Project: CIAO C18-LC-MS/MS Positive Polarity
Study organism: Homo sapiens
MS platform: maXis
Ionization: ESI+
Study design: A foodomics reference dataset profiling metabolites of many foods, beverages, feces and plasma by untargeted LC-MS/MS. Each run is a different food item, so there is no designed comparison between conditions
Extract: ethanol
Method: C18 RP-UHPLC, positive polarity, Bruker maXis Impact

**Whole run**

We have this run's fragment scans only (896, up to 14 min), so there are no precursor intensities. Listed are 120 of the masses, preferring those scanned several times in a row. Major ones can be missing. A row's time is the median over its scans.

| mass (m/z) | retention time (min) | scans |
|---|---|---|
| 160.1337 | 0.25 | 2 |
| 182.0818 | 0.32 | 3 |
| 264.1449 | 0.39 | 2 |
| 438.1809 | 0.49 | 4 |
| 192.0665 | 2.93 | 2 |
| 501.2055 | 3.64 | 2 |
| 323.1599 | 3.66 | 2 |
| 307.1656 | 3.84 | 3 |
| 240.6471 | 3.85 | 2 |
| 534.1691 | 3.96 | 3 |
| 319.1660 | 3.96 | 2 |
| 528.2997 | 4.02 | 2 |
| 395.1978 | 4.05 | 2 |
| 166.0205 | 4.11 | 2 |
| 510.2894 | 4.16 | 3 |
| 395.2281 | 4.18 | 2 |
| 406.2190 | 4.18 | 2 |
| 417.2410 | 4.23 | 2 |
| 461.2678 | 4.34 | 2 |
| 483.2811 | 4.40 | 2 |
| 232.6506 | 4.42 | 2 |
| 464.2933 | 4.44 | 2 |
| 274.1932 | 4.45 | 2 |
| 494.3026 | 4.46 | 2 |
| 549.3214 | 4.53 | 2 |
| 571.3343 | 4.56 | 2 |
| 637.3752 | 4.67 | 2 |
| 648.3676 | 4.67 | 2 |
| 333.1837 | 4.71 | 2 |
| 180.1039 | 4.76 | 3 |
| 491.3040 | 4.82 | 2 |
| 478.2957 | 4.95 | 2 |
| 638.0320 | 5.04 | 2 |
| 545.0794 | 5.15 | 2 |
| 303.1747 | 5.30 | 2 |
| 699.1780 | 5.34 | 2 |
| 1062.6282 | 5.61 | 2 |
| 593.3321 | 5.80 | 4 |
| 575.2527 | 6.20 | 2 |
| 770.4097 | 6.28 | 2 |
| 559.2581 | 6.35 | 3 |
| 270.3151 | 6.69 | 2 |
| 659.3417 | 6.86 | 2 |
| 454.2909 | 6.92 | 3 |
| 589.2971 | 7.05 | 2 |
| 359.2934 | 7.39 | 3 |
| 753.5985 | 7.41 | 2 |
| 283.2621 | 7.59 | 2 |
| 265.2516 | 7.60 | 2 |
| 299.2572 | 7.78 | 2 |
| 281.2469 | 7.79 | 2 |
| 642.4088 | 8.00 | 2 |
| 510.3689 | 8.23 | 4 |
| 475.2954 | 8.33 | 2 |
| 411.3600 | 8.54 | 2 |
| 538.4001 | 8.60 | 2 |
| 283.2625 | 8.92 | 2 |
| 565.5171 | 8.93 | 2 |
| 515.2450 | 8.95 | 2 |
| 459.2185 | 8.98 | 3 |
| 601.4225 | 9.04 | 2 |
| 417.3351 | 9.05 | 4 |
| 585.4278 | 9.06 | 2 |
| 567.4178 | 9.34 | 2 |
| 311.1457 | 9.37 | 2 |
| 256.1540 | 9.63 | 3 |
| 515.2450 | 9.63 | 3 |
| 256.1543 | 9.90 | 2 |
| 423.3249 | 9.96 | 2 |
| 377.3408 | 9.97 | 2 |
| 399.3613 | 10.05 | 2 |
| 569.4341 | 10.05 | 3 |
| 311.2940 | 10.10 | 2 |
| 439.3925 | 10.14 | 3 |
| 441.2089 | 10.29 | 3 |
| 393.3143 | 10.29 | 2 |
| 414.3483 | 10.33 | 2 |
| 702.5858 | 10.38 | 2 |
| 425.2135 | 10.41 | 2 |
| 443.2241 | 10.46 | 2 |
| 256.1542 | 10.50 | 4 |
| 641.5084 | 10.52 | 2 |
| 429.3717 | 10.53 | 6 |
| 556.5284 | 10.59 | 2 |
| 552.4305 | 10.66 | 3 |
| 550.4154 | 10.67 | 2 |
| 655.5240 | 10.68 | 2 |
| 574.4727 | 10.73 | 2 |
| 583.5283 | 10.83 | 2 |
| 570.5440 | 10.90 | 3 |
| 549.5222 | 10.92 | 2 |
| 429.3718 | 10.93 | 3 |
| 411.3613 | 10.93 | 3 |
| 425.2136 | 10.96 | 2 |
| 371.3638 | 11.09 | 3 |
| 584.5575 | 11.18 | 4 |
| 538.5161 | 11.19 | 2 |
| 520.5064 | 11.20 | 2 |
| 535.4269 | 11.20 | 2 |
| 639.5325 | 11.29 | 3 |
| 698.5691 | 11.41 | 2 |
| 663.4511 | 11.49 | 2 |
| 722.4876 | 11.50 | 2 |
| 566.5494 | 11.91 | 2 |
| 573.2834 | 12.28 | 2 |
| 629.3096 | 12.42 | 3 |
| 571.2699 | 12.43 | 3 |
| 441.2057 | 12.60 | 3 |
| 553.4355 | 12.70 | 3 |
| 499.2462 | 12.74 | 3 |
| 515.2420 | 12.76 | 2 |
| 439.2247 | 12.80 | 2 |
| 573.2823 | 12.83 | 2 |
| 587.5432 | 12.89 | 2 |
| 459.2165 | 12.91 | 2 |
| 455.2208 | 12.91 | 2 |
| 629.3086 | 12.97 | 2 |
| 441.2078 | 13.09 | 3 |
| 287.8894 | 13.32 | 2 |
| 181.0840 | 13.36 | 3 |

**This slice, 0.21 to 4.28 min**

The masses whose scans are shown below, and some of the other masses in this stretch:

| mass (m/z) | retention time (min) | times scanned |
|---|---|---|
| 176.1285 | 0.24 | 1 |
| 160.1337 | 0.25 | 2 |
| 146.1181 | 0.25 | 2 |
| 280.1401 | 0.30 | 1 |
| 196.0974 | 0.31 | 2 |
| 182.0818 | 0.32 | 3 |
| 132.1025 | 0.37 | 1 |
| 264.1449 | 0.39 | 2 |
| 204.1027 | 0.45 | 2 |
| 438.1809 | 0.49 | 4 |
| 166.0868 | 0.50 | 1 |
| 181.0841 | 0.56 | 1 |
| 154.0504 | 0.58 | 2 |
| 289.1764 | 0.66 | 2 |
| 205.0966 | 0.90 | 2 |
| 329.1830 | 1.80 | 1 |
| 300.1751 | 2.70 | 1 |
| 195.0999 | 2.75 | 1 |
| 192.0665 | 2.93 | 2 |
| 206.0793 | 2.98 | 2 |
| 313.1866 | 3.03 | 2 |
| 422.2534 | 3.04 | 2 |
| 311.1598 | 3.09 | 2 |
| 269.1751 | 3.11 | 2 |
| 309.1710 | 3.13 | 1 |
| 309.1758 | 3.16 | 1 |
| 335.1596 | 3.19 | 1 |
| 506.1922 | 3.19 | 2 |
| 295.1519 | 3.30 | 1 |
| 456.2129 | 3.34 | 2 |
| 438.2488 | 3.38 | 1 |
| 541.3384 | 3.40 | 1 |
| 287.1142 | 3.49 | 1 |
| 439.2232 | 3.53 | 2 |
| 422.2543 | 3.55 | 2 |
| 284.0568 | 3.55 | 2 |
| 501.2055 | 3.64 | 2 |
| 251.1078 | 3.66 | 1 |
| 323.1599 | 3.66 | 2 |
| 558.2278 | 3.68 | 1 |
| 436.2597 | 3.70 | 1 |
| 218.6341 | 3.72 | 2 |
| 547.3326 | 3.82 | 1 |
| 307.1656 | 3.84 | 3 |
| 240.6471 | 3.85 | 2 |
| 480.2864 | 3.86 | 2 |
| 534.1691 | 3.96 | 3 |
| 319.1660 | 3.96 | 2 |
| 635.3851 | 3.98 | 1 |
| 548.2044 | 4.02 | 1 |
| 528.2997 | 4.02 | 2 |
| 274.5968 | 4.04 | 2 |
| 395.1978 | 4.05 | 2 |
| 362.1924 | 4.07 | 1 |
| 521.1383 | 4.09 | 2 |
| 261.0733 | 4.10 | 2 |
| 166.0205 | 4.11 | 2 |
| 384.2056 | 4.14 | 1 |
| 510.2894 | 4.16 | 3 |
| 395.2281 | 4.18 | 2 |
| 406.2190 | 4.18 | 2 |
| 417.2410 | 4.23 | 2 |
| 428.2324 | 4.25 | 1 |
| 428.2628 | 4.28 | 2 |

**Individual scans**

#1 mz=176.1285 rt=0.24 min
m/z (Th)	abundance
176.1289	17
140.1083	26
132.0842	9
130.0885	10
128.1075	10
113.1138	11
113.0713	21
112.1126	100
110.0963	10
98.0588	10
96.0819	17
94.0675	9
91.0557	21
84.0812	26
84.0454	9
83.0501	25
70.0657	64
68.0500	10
Tentative composition C8H18NO3+. This spectrum alone may not be enough to confirm it. Confidence 0.66.
Peak formulas, by exact mass: 176.1289 precursor | 128.1075 C7H14NO+ (loss of CH4O2) | 112.1126 C7H14N+ (loss of CH2O2 + H2O) | 110.0963 C7H12N+ | 84.0812 C5H10N+ (loss of C3H8O3) | 83.0501 C5H7O+ | 70.0657 C4H8N+ (loss of C4H10O3) | 68.0500 C4H6N+

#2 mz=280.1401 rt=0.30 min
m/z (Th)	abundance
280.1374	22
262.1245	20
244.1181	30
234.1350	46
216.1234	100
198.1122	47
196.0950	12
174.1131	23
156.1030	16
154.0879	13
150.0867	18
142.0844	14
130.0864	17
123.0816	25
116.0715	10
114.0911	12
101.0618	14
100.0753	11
Tentative composition C11H22NO7+. A better scan would help confirm this. Confidence 0.54.
Peak formulas, by exact mass: 280.1374 precursor | 244.1181 C11H18NO5+ (loss of 2 H2O) | 234.1350 C10H20NO5+ (loss of CH2O2) | 216.1234 C10H18NO4+ (loss of CH2O2 + H2O) | 198.1122 C10H16NO3+ | 174.1131 C8H16NO3+ (loss of C3H6O4) | 130.0864 C6H12NO2+ (loss of C5H10O5) | 116.0715 C5H10NO2+ (loss of C6H12O5) | 114.0911 C6H12NO+ (loss of C5H10O6) | 100.0753 C5H10NO+ (loss of C6H12O6)

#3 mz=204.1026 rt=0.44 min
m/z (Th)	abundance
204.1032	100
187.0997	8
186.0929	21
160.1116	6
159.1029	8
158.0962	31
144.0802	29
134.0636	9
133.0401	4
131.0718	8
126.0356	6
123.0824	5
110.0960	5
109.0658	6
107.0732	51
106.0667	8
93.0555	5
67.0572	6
Tentative composition C12H14NO2+. A better scan would help confirm this. Confidence 0.87.
Peak formulas, by exact mass: 204.1032 precursor | 187.0997 C12H13NO+• | 160.1116 C11H14N+ (loss of CO2) | 158.0962 C11H12N+ (loss of CH2O2) | 144.0802 C10H10N+ (loss of C2H4O2) | 107.0732 C7H9N+•

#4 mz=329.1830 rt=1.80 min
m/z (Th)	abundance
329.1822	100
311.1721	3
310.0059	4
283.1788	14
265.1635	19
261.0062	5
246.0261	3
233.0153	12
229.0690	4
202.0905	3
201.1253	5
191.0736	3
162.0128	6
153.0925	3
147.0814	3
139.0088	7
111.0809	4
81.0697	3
Precursor loses CH2O2 to 283.1788. By mass alone: 111.0809 C7H11O+, 81.0697 C6H9+. No formula scored well. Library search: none.

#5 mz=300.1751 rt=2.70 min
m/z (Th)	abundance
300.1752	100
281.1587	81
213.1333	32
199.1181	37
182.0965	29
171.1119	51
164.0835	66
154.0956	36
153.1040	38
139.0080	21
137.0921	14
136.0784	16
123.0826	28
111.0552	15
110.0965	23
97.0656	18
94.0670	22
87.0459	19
By mass alone: 111.0552 C5H7N2O+, 110.0965 C7H12N+, 97.0656 C6H9O+. No formula scored well. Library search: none.

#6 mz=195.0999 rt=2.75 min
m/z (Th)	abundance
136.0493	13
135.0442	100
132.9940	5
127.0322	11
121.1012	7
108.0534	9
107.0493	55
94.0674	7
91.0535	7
Tentative composition C11H15O3+. This spectrum alone may not be enough to confirm it. Confidence 0.51.
Peak formulas, by exact mass: 135.0442 C8H7O2+ (loss of C3H8O) | 121.1012 C9H13+ (loss of C2H2O3) | 107.0493 C7H7O+ (loss of C4H8O2) | 91.0535 C7H7+ (loss of C4H8O3)

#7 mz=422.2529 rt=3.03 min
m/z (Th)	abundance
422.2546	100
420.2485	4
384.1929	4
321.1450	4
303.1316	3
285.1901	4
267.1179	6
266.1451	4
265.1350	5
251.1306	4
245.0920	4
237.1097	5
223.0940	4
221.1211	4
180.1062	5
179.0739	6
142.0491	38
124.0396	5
Tentative composition C23H36NO6+.

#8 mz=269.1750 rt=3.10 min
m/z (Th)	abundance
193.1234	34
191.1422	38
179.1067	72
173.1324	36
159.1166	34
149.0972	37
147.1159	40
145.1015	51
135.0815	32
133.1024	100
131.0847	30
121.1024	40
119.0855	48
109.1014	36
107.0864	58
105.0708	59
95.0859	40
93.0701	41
The ion is C15H25O4+. Confidence 1.00.
Peak formulas, by exact mass: 193.1234 C12H17O2+ (loss of C3H8O2) | 191.1422 C13H19O+ (loss of C2H6O3) | 179.1067 C11H15O2+ (loss of C4H10O2) | 173.1324 C13H17+ | 159.1166 C12H15+ | 147.1159 C11H15+ (loss of C4H10O4) | 145.1015 C11H13+ | 131.0847 C10H11+ | 119.0855 C9H11+ (loss of C6H14O4) | 109.1014 C8H13+ (loss of C7H12O4) | 107.0864 C8H11+ (loss of C7H14O4) | 105.0708 C8H9+ (loss of C7H16O4) | 95.0859 C7H11+ (loss of C8H14O4) | 93.0701 C7H9+ (loss of C8H16O4)
Ranked candidates for C15H24O4 [M+H]+: 6% Deoxydihydro-artemisinin, CC1CCC2C(C)C(O)OC3OC4(C)CCC1C32O4 | 4% CC1CCC2C(C)COC3OC4(C)CCC1C32OO4 | 90% something else

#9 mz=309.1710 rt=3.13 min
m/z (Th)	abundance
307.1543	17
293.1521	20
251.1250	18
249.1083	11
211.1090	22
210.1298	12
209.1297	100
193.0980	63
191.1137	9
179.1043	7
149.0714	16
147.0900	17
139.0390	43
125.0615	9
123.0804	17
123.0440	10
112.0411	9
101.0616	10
No formula scored well. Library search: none.

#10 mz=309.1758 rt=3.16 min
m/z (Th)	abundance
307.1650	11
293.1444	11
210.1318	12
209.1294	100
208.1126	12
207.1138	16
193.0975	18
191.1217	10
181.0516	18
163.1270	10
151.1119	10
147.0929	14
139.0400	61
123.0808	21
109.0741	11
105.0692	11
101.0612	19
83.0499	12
By mass alone: 105.0692 C8H9+, 83.0499 C5H7O+. No formula scored well. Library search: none.

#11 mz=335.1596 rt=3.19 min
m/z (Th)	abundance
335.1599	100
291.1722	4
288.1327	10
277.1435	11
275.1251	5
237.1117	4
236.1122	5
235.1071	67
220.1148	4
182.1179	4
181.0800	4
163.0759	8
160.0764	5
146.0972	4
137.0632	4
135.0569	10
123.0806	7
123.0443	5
By mass alone: 146.0972 C10H12N+. No formula scored well. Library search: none.

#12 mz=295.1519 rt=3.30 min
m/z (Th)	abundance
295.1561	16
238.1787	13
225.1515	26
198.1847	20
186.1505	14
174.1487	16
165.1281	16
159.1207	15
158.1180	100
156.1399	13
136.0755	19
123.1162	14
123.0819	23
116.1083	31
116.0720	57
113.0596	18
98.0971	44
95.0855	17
By mass alone: 165.1281 C11H17O+, 158.1180 C8H16NO2+, 123.1162 C9H15+, 98.0971 C6H12N+, 95.0855 C7H11+. No formula scored well. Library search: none.

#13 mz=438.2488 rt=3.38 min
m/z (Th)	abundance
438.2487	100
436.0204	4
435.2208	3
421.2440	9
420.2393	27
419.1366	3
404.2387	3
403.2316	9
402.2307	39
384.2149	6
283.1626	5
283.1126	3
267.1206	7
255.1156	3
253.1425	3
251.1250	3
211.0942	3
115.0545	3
Precursor loses H2O to 420.2393, 2 H2O to 402.2307. By mass alone: 115.0545 C9H7+. No formula scored well. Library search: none.

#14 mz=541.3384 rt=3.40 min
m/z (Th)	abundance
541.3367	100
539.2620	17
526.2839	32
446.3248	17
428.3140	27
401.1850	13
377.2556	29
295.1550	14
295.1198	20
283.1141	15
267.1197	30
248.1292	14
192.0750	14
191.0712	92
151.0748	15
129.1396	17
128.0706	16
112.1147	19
Likely formula C30H44N4O5 ([M+H]+, ion C30H45N4O5+). A better scan would help confirm this. Confidence 0.82.
Peak formulas, by exact mass: 541.3367 precursor | 446.3248 C27H44NO4+ (loss of C3HN3O) | 377.2556 C20H33N4O3+ (loss of C10H12O2) | 295.1198 C16H15N4O2+ | 267.1197 C12H17N3O4+• | 248.1292 C14H18NO3+ | 191.0712 C11H11O3+ | 151.0748 C9H11O2+ | 129.1396 C7H17N2+ | 128.0706 C6H10NO2+

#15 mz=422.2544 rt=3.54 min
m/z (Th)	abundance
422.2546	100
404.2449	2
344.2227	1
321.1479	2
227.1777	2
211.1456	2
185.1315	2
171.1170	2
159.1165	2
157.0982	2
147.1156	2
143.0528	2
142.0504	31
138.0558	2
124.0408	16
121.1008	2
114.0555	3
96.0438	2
By mass alone: 171.1170 C13H15+, 159.1165 C12H15+, 142.0504 C6H8NO3+, 138.0558 C7H8NO2+, 121.1008 C9H13+, 114.0555 C5H8NO2+. No formula scored well. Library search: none.

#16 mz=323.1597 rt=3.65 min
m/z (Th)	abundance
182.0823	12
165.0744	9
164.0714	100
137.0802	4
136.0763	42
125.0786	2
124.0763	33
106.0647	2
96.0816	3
Tentative composition C16H23N2O5+. Confidence 0.51.
Peak formulas, by exact mass: 182.0823 C9H12NO3+ (loss of C7H11NO2) | 164.0714 C9H10NO2+ (loss of C7H13NO3) | 136.0763 C8H10NO+ (loss of C8H13NO4) | 124.0763 C7H10NO+ (loss of C9H13NO4)

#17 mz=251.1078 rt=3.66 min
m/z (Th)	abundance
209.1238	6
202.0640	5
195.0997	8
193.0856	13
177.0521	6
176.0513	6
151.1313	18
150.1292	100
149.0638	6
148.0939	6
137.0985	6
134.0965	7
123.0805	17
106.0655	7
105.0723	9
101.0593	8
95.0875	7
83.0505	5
By mass alone: 134.0965 C9H12N+, 106.0655 C7H8N+. No formula scored well. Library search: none.

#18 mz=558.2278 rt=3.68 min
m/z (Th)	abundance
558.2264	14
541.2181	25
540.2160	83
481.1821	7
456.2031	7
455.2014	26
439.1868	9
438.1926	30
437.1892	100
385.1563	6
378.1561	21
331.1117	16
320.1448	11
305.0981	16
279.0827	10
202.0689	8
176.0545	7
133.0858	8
No formula scored well. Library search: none.

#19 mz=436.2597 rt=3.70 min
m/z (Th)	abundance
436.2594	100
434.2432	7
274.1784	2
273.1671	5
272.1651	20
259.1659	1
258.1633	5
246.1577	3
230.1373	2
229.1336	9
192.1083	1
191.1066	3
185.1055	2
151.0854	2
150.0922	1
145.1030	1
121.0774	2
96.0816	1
By mass alone: 150.0922 C9H12NO+, 96.0816 C6H10N+. No formula scored well. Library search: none.

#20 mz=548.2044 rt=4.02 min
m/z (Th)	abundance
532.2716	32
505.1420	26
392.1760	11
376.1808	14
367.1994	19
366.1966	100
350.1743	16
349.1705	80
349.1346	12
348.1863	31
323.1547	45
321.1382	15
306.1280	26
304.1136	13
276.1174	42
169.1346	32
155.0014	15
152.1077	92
Tentative composition C29H30N3O8+. A better scan would help confirm this. Confidence 0.62.
Peak formulas, by exact mass: 392.1760 C26H22N3O+ (loss of C3H8O7) | 376.1808 C26H22N3+ (loss of C3H8O8) | 366.1966 C25H24N3+ (loss of C4H6O8) | 349.1705 C25H21N2+ (loss of C4H9NO8) | 349.1346 C24H17N2O+ (loss of C5H13NO7) | 348.1863 C27H24+• | 323.1547 C23H19N2+ | 321.1382 C23H17N2+ | 276.1174 C10H18N3O6+ | 169.1346 C9H17N2O+ | 152.1077 C9H14NO+
Ranked candidates for C29H29N3O8 [M+H]+: 9% CC(=O)NC1Cc2ccc(cc2)Oc2cc(ccc2O)CC(C(=O)O)N=C(O)C(Cc2ccc(O)cc2)N=C1O | 8% CC(=O)NC1Cc2cccc(c2)Oc2cc(ccc2O)CC(C(=O)O)NC(=O)C(Cc2ccc(O)cc2)NC1=O | 83% something else

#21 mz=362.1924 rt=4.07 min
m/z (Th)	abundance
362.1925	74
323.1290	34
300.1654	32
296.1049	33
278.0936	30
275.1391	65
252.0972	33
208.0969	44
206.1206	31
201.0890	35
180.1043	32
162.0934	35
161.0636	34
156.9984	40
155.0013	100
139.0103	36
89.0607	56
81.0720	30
By mass alone: 89.0607 C4H9O2+. No formula scored well. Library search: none.

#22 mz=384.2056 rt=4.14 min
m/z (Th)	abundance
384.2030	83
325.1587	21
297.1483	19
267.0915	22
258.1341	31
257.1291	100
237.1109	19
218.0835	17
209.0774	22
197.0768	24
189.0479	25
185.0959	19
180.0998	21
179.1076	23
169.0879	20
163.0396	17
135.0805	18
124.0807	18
No formula scored well. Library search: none.

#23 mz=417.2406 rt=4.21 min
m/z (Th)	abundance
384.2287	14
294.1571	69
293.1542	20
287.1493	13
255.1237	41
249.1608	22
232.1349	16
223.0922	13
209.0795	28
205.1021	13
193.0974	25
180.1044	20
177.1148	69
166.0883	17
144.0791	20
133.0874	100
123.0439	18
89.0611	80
No formula scored well. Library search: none.

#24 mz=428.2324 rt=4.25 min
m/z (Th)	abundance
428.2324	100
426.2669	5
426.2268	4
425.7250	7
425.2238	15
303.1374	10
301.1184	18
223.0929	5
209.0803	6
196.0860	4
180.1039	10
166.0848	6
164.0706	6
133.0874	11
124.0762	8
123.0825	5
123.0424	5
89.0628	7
By mass alone: 124.0762 C7H10NO+. No formula scored well. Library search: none.

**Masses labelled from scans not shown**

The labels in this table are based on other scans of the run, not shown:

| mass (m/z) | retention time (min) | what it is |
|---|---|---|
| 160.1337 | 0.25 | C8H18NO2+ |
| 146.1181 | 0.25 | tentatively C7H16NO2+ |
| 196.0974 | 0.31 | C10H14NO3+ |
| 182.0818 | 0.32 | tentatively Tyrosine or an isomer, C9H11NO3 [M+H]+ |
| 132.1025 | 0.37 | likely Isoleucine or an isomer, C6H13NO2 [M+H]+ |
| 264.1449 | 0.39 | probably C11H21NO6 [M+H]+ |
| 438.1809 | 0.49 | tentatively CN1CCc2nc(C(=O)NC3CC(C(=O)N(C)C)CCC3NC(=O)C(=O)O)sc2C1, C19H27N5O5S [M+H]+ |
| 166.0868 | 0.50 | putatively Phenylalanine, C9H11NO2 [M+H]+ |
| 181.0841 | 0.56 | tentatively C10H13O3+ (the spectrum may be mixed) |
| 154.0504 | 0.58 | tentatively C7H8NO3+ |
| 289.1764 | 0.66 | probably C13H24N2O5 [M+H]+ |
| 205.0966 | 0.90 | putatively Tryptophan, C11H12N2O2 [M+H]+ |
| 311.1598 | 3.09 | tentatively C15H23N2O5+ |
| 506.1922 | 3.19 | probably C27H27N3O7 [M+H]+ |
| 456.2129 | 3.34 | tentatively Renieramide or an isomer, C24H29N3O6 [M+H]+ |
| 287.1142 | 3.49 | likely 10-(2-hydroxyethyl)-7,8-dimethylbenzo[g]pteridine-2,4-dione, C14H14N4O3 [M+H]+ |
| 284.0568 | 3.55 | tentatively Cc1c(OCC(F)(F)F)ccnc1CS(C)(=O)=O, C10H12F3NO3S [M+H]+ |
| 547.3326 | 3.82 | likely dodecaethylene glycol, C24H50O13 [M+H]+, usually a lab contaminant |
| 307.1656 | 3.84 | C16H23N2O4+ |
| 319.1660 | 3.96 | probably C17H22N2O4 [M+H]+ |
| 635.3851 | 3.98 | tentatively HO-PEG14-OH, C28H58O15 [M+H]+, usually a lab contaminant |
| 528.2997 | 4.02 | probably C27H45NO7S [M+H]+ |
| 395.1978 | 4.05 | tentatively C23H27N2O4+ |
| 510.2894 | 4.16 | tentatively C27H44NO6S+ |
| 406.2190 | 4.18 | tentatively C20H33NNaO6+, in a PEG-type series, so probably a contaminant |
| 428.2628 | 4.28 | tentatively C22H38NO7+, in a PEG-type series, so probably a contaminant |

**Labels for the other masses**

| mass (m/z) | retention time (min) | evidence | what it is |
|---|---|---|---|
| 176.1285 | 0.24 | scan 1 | tentatively C8H18NO3+ |
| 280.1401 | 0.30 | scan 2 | tentatively C11H22NO7+ |
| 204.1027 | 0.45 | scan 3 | tentatively C12H14NO2+ |
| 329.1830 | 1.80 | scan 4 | unknown |
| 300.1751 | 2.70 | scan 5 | unknown |
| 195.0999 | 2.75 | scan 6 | tentatively C11H15O3+ |
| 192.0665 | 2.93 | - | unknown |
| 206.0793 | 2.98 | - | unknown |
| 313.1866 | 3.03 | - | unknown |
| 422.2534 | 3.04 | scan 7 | tentatively C23H36NO6+ |
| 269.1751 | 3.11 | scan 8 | C15H25O4+ |
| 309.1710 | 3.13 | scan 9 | unknown |
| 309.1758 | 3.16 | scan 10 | unknown |
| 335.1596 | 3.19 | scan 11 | unknown |
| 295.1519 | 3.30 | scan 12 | unknown |
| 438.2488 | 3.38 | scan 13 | unknown |
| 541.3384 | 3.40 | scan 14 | probably C30H44N4O5 [M+H]+ |
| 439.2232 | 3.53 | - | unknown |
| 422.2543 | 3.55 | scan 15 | unknown |
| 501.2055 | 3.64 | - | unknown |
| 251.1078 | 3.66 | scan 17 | unknown |
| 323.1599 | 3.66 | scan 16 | tentatively C16H23N2O5+ |
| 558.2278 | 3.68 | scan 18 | unknown |
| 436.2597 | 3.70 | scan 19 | unknown |
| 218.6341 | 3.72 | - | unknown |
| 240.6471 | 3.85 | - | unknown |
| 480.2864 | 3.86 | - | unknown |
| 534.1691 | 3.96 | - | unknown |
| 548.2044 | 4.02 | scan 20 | tentatively C29H30N3O8+ |
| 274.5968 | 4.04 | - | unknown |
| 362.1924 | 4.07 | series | likely a PEG-type polymer or detergent, one of a series with steps of C2H4O |
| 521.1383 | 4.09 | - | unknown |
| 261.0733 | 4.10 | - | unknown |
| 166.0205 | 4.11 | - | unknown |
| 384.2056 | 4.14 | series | likely a PEG-type polymer or detergent, one of a series with steps of C2H4O |
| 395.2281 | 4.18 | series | likely a PEG-type polymer or detergent, one of a series with steps of C2H4O |
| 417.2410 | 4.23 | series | likely a PEG-type polymer or detergent, one of a series with steps of C2H4O |
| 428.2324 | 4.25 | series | likely a PEG-type polymer or detergent, one of a series with steps of C2H4O |